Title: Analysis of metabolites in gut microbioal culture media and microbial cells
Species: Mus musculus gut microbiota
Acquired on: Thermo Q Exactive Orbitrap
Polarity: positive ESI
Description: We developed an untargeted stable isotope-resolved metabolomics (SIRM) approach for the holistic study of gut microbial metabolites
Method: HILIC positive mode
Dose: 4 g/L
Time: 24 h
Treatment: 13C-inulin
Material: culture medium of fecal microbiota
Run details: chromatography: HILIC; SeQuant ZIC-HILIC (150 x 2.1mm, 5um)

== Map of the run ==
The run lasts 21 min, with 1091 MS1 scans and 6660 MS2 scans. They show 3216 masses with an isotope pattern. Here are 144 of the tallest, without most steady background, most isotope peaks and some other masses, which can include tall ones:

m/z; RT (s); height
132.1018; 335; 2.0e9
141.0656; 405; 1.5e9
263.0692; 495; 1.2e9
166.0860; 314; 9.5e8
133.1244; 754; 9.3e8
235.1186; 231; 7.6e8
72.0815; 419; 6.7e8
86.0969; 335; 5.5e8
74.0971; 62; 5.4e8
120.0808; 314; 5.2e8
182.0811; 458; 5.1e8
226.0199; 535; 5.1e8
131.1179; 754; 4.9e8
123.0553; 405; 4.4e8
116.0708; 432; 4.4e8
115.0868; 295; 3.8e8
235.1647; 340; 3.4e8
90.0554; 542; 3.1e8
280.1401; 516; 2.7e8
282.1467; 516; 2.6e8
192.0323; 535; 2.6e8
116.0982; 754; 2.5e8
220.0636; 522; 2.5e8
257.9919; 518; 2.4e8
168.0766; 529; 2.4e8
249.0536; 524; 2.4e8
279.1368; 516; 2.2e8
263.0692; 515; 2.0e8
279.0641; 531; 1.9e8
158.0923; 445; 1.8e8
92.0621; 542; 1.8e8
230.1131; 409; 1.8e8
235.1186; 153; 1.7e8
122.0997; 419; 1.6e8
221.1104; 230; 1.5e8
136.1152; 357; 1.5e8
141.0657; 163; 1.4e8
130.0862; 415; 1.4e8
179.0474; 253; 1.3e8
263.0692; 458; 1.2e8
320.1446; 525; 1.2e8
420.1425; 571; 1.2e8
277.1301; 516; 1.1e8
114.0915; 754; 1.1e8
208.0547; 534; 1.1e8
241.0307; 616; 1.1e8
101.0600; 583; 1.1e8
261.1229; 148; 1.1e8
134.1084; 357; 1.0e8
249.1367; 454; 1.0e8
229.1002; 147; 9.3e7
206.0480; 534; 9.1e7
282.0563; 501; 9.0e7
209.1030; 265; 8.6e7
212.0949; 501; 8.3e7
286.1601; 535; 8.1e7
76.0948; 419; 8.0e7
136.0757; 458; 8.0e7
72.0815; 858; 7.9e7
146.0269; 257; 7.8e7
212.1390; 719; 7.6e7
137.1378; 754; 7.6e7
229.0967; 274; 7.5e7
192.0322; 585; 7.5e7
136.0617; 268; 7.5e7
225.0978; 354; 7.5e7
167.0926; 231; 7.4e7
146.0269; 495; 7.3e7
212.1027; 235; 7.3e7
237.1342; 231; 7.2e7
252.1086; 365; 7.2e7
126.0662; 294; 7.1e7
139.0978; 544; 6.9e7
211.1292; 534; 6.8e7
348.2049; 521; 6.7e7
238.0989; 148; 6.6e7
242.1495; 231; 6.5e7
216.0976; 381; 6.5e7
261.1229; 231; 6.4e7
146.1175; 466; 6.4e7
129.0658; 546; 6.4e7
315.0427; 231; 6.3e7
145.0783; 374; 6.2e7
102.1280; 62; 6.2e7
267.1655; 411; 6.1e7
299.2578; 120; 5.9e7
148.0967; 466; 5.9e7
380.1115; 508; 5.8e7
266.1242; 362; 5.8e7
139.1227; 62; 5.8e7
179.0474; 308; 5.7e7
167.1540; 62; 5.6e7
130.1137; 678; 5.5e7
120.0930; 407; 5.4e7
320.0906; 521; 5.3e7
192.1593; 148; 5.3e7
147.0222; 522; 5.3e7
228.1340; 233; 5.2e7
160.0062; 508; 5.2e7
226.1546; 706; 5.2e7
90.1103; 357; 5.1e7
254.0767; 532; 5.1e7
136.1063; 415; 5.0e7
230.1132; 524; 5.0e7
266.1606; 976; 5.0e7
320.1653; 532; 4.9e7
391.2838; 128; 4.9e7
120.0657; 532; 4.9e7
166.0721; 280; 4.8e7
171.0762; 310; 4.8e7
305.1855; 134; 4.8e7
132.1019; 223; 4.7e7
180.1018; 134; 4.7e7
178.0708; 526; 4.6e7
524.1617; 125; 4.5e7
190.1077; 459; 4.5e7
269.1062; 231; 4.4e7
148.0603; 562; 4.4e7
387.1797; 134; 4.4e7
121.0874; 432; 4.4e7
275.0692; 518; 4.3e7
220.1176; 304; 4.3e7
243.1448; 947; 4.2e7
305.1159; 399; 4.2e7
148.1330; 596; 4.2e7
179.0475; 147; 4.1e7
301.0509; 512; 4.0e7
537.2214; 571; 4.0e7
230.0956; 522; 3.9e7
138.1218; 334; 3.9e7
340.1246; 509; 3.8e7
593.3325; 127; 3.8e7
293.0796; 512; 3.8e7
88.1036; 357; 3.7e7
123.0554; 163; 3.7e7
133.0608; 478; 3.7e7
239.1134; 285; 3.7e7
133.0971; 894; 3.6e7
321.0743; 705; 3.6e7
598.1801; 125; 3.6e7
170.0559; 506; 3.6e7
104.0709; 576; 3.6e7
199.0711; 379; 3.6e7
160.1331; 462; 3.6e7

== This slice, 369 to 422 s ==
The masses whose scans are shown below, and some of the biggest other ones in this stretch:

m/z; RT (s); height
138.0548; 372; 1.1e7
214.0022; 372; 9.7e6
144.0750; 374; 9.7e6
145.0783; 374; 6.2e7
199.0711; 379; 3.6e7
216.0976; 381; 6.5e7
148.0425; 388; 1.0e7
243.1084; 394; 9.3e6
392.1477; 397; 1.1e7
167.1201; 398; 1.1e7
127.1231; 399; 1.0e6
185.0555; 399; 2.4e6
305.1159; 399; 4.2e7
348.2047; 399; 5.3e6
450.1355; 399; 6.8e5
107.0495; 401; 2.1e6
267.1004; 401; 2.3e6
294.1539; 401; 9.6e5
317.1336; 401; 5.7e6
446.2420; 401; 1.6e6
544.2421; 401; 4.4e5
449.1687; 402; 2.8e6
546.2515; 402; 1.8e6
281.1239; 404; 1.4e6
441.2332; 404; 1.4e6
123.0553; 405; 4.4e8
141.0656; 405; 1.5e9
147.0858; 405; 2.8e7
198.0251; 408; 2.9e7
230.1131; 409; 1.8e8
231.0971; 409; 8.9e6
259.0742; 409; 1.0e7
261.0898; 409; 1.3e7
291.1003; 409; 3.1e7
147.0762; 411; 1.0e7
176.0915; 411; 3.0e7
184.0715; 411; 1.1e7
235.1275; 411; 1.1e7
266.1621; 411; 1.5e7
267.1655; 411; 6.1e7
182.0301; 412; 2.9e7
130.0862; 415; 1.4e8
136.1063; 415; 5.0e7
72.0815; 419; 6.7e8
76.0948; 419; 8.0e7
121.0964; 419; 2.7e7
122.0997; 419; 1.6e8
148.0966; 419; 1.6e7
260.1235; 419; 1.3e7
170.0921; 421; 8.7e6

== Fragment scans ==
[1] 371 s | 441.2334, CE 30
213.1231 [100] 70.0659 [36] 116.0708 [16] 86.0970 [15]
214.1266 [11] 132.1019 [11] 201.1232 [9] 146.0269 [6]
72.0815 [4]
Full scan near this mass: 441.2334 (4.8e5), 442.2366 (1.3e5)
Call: Ion C20H33N4O7+, likely [M+H]+ of C20H32N4O7; structure open. Class: Polypeptides.
Assigned peaks: 70.0659 = C4H8N+; 72.0815 = C4H10N+; 86.0970 = C5H12N+; 116.0708 = C5H10NO2+; 132.1019 = C6H14NO2+; 201.1232 = C9H17N2O3+; 213.1231 = C10H17N2O3+
Possible structures for C20H32N4O7 [M+H]+ (probability): 0.04 CCC(C)C(NC(=O)C(N)CC(=O)O)C(=O)N1CCCC1C(=O)N1CCCC1C(=O)O (in silico); 0.03 CC(C)CC(N)C(=O)NC(CC(=O)O)C(=O)N1CCCC1C(=O)N1CCCC1C(=O)O (in silico); 0.03 CC(C)CC(NC(=O)C(N)CC(=O)O)C(=O)N1CCCC1C(=O)N1CCCC1C(=O)O (in silico); 0.90 none of these

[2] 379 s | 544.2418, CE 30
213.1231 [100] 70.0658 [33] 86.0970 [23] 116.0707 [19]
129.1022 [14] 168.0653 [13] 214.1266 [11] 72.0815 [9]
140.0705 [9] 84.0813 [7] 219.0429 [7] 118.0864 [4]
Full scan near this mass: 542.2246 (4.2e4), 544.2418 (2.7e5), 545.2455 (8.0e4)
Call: Fragments with one fitting formula: 140.0705 C7H10NO2+, 129.1022 C6H13N2O+, 116.0707 C5H10NO2+, 86.0970 C5H12N+, 84.0813 C5H10N+, 72.0815 C4H10N+, 70.0658 C4H8N+. Commonly read as 86.0970 (leucine or isoleucine immonium), 70.0658 (proline immonium), though other structures fit. Formula candidates: C24H39N3O9P+ 0.18.

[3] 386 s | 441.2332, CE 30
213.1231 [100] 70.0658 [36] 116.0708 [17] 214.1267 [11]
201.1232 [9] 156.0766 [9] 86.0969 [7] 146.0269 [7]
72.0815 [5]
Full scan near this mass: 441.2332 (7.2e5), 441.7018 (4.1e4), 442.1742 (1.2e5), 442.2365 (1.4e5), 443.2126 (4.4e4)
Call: Ion C20H33N4O7+, likely [M+H]+ of C20H32N4O7; structure open.
Assigned peaks: 70.0658 = C4H8N+; 72.0815 = C4H10N+; 86.0969 = C5H12N+; 116.0708 = C5H10NO2+; 156.0766 = C6H10N3O2+; 201.1232 = C9H17N2O3+; 213.1231 = C10H17N2O3+

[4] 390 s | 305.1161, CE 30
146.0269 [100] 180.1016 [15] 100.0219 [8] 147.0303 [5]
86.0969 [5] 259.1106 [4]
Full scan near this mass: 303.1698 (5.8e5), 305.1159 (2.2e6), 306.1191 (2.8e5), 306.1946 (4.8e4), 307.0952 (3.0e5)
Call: Ion C12H21N2O5S+, likely [M+H]+ of C12H20N2O5S; structure open. Class: Carboxylic acids and derivatives.
Assigned peaks: 86.0969 = C5H12N+; 100.0219 = C4H6NS+; 146.0269 = C5H8NO2S+ (C7H13NO3 lost); 180.1016 = C10H14NO2+ (C2H7NO3S lost); 259.1106 = C11H19N2O3S+ (CH2O2 lost)

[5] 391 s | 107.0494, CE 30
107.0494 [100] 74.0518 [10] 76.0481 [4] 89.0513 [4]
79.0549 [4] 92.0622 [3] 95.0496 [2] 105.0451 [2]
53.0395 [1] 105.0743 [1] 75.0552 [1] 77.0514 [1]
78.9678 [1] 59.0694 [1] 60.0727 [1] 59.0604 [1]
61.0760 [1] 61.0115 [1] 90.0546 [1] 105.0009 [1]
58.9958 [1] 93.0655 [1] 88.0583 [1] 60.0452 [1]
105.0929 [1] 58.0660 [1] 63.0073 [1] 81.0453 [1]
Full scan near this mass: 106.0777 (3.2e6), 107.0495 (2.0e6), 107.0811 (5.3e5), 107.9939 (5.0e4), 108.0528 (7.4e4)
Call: The ion is C7H7O+. Possibly formed in the source.

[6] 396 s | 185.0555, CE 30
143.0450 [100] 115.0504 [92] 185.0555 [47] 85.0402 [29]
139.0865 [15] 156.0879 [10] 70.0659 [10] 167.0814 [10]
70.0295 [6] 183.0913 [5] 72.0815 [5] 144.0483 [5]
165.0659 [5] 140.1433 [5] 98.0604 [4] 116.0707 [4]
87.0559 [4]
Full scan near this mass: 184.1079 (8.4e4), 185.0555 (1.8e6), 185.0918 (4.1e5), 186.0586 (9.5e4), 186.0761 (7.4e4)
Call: The ion is C7H9N2O4+.
Assigned peaks: 70.0295 = C3H4NO+ (C4H5NO3 lost); 70.0659 = C4H8N+ (C3HNO4 lost); 85.0402 = C3H5N2O+ (C4H4O3 lost); 87.0559 = C3H7N2O+ (C4H2O3 lost); 98.0604 = C5H8NO+ (C2HNO3 lost); 115.0504 = C4H7N2O2+ (C3H2O2 lost); 143.0450 = C5H7N2O3+ (C2H2O lost); 185.0555 = C7H9N2O4+ precursor

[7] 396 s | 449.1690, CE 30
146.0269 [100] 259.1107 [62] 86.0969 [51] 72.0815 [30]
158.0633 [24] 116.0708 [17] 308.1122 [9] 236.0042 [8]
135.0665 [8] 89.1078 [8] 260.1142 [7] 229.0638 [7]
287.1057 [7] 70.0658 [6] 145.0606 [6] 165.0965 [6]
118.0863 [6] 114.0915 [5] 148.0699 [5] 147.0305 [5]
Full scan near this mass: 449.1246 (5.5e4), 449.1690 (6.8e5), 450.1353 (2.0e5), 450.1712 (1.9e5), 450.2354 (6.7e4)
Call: Fragments with one fitting formula: 145.0606 C5H9N2O3+, 135.0665 C6H7N4+, 118.0863 C5H12NO2+, 116.0708 C5H10NO2+, 89.1078 C4H13N2+, 86.0969 C5H12N+, 72.0815 C4H10N+, 70.0658 C4H8N+. Commonly read as 86.0969 (leucine or isoleucine immonium), though other structures fit. Formula candidates: C17H29N4O8S+ 0.09.

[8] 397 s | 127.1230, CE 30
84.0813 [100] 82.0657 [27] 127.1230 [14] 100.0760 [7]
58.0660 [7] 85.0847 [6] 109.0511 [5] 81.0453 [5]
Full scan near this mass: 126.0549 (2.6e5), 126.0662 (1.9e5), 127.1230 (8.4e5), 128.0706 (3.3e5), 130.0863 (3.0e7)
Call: Tentative composition C7H15N2+. This ion alone may not settle the call.
Assigned peaks: 58.0660 = C3H8N+ (C4H7N lost); 82.0657 = C5H8N+ (C2H7N lost); 84.0813 = C5H10N+ (C2H5N lost); 127.1230 = C7H15N2+ precursor

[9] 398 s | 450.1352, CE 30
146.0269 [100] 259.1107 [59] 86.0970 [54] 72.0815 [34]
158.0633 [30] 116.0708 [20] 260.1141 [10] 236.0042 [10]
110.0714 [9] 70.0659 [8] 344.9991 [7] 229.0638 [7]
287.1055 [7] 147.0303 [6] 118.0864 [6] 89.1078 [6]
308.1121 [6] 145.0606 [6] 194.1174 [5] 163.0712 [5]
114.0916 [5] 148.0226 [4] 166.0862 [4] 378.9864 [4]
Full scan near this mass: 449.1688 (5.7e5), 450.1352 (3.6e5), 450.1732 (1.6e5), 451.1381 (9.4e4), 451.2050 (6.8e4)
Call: Fragments with one fitting formula: 145.0606 C5H9N2O3+, 118.0864 C5H12NO2+, 116.0708 C5H10NO2+, 110.0714 C5H8N3+, 89.1078 C4H13N2+, 86.0970 C5H12N+, 72.0815 C4H10N+, 70.0659 C4H8N+. Commonly read as 86.0970 (leucine or isoleucine immonium), though other structures fit.

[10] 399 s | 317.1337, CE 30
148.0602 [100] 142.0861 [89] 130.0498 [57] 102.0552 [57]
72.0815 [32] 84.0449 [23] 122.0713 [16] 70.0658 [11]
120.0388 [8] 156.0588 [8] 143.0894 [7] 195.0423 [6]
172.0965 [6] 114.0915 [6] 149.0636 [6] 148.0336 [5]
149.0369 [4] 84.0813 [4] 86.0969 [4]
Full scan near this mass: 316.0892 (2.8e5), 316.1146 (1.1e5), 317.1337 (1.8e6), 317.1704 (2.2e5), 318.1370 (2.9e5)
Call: Ion C13H21N2O7+, likely [M+H]+ of C13H20N2O7; structure open. Class: Carboxylic acids and derivatives.
Assigned peaks: 70.0658 = C4H8N+; 72.0815 = C4H10N+; 84.0449 = C4H6NO+; 84.0813 = C5H10N+; 86.0969 = C5H12N+; 102.0552 = C4H8NO2+; 114.0915 = C6H12NO+; 130.0498 = C5H8NO3+ (C8H13NO4 lost); 142.0861 = C7H12NO2+ (C6H9NO5 lost); 148.0602 = C5H10NO4+ (C8H11NO3 lost); 172.0965 = C8H14NO3+ (C5H7NO4 lost)
Possible structures for C13H20N2O7 [M+H]+ (probability): 0.12 CC(=O)C(=O)NC(C(=O)NC(CCC(=O)O)C(=O)O)C(C)C (in silico); 0.88 none of these

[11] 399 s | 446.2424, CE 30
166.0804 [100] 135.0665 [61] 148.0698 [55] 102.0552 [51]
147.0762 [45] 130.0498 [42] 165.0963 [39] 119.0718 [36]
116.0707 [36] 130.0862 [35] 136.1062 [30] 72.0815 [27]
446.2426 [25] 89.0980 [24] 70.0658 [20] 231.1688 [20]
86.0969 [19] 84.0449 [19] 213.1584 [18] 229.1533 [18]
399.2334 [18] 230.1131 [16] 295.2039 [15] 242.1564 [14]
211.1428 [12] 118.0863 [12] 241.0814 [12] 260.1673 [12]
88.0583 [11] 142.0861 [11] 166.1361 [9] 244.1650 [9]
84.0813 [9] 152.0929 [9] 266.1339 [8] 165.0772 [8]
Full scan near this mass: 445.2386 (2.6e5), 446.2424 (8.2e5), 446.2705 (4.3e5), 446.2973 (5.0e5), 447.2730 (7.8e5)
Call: Tentative composition C19H36N5O5S+. The call may need more than this one scan. The spectrum may be mixed.
Assigned peaks: 70.0658 = C4H8N+; 72.0815 = C4H10N+; 84.0449 = C4H6NO+; 84.0813 = C5H10N+; 86.0969 = C5H12N+; 102.0552 = C4H8NO2+; 116.0707 = C5H10NO2+; 118.0863 = C5H12NO2+; 130.0498 = C5H8NO3+; 130.0862 = C6H12NO2+; 135.0665 = C6H7N4+; 142.0861 = C7H12NO2+; 147.0762 = C5H11N2O3+; 165.0772 = C7H9N4O+; 166.0804 = C10H14S+•; 211.1428 = C9H17N5O+•; 230.1131 = C9H16N3O4+; 241.0814 = C10H13N2O5+; 244.1650 = C11H22N3O3+; 446.2426 = C19H36N5O5S+ precursor
Possible structures for C19H35N5O5S [M+H]+ (probability): 0.17 CSCCC(N)C(=O)NC(C)C(=O)N1CCCC1C(=O)NC(CCCCN)C(=O)O (in silico); 0.83 none of these

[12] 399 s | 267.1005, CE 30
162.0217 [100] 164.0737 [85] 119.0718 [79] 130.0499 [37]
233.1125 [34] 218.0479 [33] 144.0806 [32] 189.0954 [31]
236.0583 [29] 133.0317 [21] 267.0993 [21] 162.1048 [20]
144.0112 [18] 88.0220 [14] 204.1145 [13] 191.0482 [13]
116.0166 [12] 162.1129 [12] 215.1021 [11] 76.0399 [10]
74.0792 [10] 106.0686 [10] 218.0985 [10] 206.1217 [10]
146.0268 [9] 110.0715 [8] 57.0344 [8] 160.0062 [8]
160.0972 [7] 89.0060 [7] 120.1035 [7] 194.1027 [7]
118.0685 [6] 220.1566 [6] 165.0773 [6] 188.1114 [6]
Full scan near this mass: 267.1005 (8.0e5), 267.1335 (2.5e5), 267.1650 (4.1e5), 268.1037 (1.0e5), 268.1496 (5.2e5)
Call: Neutral losses: CH5N to 236.0583, H2S to 233.1125. Fragments with one fitting formula: 162.1129 C7H16NO3+, 160.0972 C7H14NO3+, 144.0806 C10H10N+, 130.0499 C5H8NO3+, 110.0715 C5H8N3+, 76.0399 C2H6NO2+.

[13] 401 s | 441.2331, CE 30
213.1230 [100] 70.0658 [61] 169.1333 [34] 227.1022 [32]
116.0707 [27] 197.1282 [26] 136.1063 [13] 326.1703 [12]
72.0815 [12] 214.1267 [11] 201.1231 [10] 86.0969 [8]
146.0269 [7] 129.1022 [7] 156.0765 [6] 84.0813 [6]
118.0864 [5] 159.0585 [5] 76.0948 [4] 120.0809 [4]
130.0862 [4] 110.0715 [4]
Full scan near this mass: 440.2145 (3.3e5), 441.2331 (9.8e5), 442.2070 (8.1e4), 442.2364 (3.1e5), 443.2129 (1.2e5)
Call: Ion C20H33N4O7+, likely [M+H]+ of C20H32N4O7; structure open.
Assigned peaks: 70.0658 = C4H8N+; 72.0815 = C4H10N+; 84.0813 = C5H10N+; 86.0969 = C5H12N+; 110.0715 = C5H8N3+; 116.0707 = C5H10NO2+; 118.0864 = C5H12NO2+; 120.0809 = C8H10N+; 129.1022 = C6H13N2O+; 130.0862 = C6H12NO2+; 156.0765 = C6H10N3O2+; 169.1333 = C9H17N2O+; 197.1282 = C10H17N2O2+; 201.1231 = C9H17N2O3+; 213.1230 = C10H17N2O3+; 227.1022 = C10H15N2O4+; 326.1703 = C15H24N3O5+ (C5H9NO2 lost)
Possible structures for C20H32N4O7 [M+H]+ (probability): 0.11 CC(C)C(NC(=O)C1CCCN1)C(=O)NC(CCC(=O)O)C(=O)N1CCCC1C(=O)O (in silico); 0.89 none of these

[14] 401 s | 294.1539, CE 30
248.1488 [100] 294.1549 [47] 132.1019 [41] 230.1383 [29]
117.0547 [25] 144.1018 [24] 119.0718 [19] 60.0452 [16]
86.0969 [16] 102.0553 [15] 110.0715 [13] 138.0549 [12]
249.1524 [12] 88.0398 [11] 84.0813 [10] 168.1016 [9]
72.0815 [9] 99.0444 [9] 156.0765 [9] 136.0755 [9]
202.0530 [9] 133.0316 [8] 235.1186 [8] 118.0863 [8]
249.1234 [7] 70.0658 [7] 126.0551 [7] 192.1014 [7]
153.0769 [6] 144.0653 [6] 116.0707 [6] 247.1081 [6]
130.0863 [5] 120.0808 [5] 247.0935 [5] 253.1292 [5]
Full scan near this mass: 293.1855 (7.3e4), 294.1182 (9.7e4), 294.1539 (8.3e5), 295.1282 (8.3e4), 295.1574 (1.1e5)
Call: Ion C12H24NO7+, likely [M+H]+ of C12H23NO7; structure open. Class: Carboxylic acids and derivatives.
Assigned peaks: 60.0452 = C2H6NO+; 70.0658 = C4H8N+; 72.0815 = C4H10N+; 84.0813 = C5H10N+; 86.0969 = C5H12N+; 88.0398 = C3H6NO2+; 99.0444 = C5H7O2+ (C7H17NO5 lost); 102.0553 = C4H8NO2+ (C8H16O5 lost); 116.0707 = C5H10NO2+ (C7H14O5 lost); 117.0547 = C5H9O3+ (C7H15NO4 lost); 118.0863 = C5H12NO2+ (C7H12O5 lost); 120.0808 = C8H10N+; 126.0551 = C6H8NO2+; 130.0863 = C6H12NO2+ (C6H12O5 lost); 132.1019 = C6H14NO2+ (C6H10O5 lost); 136.0755 = C8H10NO+; 138.0549 = C7H8NO2+; 144.0653 = C6H10NO3+ (C6H14O4 lost); 144.1018 = C7H14NO2+ (C5H10O5 lost); 153.0769 = C5H13O5+ (C7H11NO2 lost); 168.1016 = C9H14NO2+; 192.1014 = C11H14NO2+; 230.1383 = C11H20NO4+ (CH2O2 + H2O lost); 235.1186 = C10H19O6+ (C2H5NO lost); 248.1488 = C11H22NO5+ (CH2O2 lost); 253.1292 = C10H21O7+ (C2H3N lost); 294.1549 = C12H24NO7+ precursor

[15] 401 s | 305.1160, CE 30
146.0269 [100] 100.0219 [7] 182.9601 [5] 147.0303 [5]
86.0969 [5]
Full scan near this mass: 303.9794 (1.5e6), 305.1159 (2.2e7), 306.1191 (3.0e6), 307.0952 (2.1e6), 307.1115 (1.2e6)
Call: Ion C12H21N2O5S+, likely [M+H]+ of C12H20N2O5S; structure open.
Assigned peaks: 86.0969 = C5H12N+; 100.0219 = C4H6NS+; 146.0269 = C5H8NO2S+ (C7H13NO3 lost)

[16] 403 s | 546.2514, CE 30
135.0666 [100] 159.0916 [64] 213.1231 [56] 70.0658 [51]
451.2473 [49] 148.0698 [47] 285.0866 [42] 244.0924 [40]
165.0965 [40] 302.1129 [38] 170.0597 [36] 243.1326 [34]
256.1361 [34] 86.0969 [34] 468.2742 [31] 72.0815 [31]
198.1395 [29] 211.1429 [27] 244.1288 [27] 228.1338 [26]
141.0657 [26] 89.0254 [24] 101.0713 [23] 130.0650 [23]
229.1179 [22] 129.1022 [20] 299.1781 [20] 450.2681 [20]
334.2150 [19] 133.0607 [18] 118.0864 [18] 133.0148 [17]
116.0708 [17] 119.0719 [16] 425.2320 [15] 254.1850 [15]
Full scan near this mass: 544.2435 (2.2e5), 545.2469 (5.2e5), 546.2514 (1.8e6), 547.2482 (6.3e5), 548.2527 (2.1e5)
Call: Fragments with one fitting formula: 159.0916 C10H11N2+, 141.0657 C6H9N2O2+, 135.0666 C6H7N4+, 130.0650 C9H8N+, 129.1022 C6H13N2O+, 118.0864 C5H12NO2+, 116.0708 C5H10NO2+, 101.0713 C4H9N2O+, 86.0969 C5H12N+, 72.0815 C4H10N+, 70.0658 C4H8N+. Commonly read as 159.0916 (tryptophan immonium), 130.0650 (indole methylene), 86.0969 (leucine or isoleucine immonium), though other structures fit.

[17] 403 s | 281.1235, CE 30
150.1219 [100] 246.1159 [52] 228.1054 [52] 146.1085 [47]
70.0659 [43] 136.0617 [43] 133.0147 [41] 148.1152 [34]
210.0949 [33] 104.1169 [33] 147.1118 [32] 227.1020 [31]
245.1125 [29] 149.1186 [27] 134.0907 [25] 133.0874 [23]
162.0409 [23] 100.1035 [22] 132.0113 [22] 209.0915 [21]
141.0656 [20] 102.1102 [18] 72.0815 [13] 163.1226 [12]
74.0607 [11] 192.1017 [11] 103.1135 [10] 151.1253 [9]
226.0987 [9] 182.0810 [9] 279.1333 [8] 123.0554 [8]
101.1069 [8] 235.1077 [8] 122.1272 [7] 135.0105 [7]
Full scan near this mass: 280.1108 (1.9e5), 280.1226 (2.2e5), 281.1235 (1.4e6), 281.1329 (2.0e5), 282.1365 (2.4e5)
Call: Fragments with one fitting formula: 141.0656 C6H9N2O2+, 136.0617 C5H6N5+, 123.0554 C6H7N2O+, 74.0607 C3H8NO+, 72.0815 C4H10N+, 70.0659 C4H8N+. Commonly read as 136.0617 (protonated adenine), 70.0659 (proline immonium), though other structures fit.

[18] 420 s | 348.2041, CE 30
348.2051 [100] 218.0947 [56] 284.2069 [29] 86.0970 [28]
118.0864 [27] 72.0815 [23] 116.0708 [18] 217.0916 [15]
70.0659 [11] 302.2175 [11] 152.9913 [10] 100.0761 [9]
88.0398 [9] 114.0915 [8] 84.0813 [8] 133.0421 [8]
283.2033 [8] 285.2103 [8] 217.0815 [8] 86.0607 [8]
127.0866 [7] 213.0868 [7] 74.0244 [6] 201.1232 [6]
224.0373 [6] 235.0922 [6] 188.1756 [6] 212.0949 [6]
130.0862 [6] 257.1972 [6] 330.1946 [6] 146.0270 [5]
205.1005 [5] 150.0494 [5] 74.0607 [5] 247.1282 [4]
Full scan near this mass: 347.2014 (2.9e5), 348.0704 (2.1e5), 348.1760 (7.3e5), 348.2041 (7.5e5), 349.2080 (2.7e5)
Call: Fragments with one fitting formula: 130.0862 C6H12NO2+, 127.0866 C6H11N2O+, 118.0864 C5H12NO2+, 116.0708 C5H10NO2+, 114.0915 C6H12NO+, 100.0761 C5H10NO+, 88.0398 C3H6NO2+, 86.0970 C5H12N+, 86.0607 C4H8NO+, 84.0813 C5H10N+, 74.0607 C3H8NO+, 74.0244 C2H4NO2+, 72.0815 C4H10N+, 70.0659 C4H8N+. Commonly read as 86.0970 (leucine or isoleucine immonium), 70.0659 (proline immonium), though other structures fit. The spectrum may be mixed.

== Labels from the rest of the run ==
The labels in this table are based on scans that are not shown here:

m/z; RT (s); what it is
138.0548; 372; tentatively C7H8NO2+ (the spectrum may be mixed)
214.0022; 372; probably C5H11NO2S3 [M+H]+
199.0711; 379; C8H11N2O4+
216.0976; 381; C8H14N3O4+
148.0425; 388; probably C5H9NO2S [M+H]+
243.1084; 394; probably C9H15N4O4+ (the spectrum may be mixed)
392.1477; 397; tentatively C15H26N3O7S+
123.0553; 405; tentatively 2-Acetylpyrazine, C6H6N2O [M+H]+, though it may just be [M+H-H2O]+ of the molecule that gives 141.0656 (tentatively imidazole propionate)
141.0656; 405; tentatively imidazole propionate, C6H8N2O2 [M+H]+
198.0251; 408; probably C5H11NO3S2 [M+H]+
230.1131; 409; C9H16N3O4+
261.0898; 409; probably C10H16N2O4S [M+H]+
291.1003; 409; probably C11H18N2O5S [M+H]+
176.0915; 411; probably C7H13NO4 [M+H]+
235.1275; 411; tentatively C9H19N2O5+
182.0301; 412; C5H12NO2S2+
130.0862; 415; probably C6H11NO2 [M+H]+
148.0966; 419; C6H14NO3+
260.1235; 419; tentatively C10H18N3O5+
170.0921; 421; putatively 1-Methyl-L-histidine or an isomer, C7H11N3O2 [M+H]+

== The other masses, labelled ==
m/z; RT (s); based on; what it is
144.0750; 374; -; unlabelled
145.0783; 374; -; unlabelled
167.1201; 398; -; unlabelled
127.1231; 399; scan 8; tentatively C7H15N2+
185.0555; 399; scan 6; C7H9N2O4+
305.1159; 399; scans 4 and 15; probably C12H20N2O5S [M+H]+
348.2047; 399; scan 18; unlabelled
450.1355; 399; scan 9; unlabelled
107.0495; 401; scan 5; probably C7H7O+
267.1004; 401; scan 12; unlabelled
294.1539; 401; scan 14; probably C12H23NO7 [M+H]+
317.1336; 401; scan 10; probably C13H20N2O7 [M+H]+
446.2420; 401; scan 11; tentatively C19H36N5O5S+ (the spectrum may be mixed)
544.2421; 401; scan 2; unlabelled
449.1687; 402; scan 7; unlabelled
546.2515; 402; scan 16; unlabelled
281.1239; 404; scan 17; unlabelled
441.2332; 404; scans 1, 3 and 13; probably C20H32N4O7 [M+H]+
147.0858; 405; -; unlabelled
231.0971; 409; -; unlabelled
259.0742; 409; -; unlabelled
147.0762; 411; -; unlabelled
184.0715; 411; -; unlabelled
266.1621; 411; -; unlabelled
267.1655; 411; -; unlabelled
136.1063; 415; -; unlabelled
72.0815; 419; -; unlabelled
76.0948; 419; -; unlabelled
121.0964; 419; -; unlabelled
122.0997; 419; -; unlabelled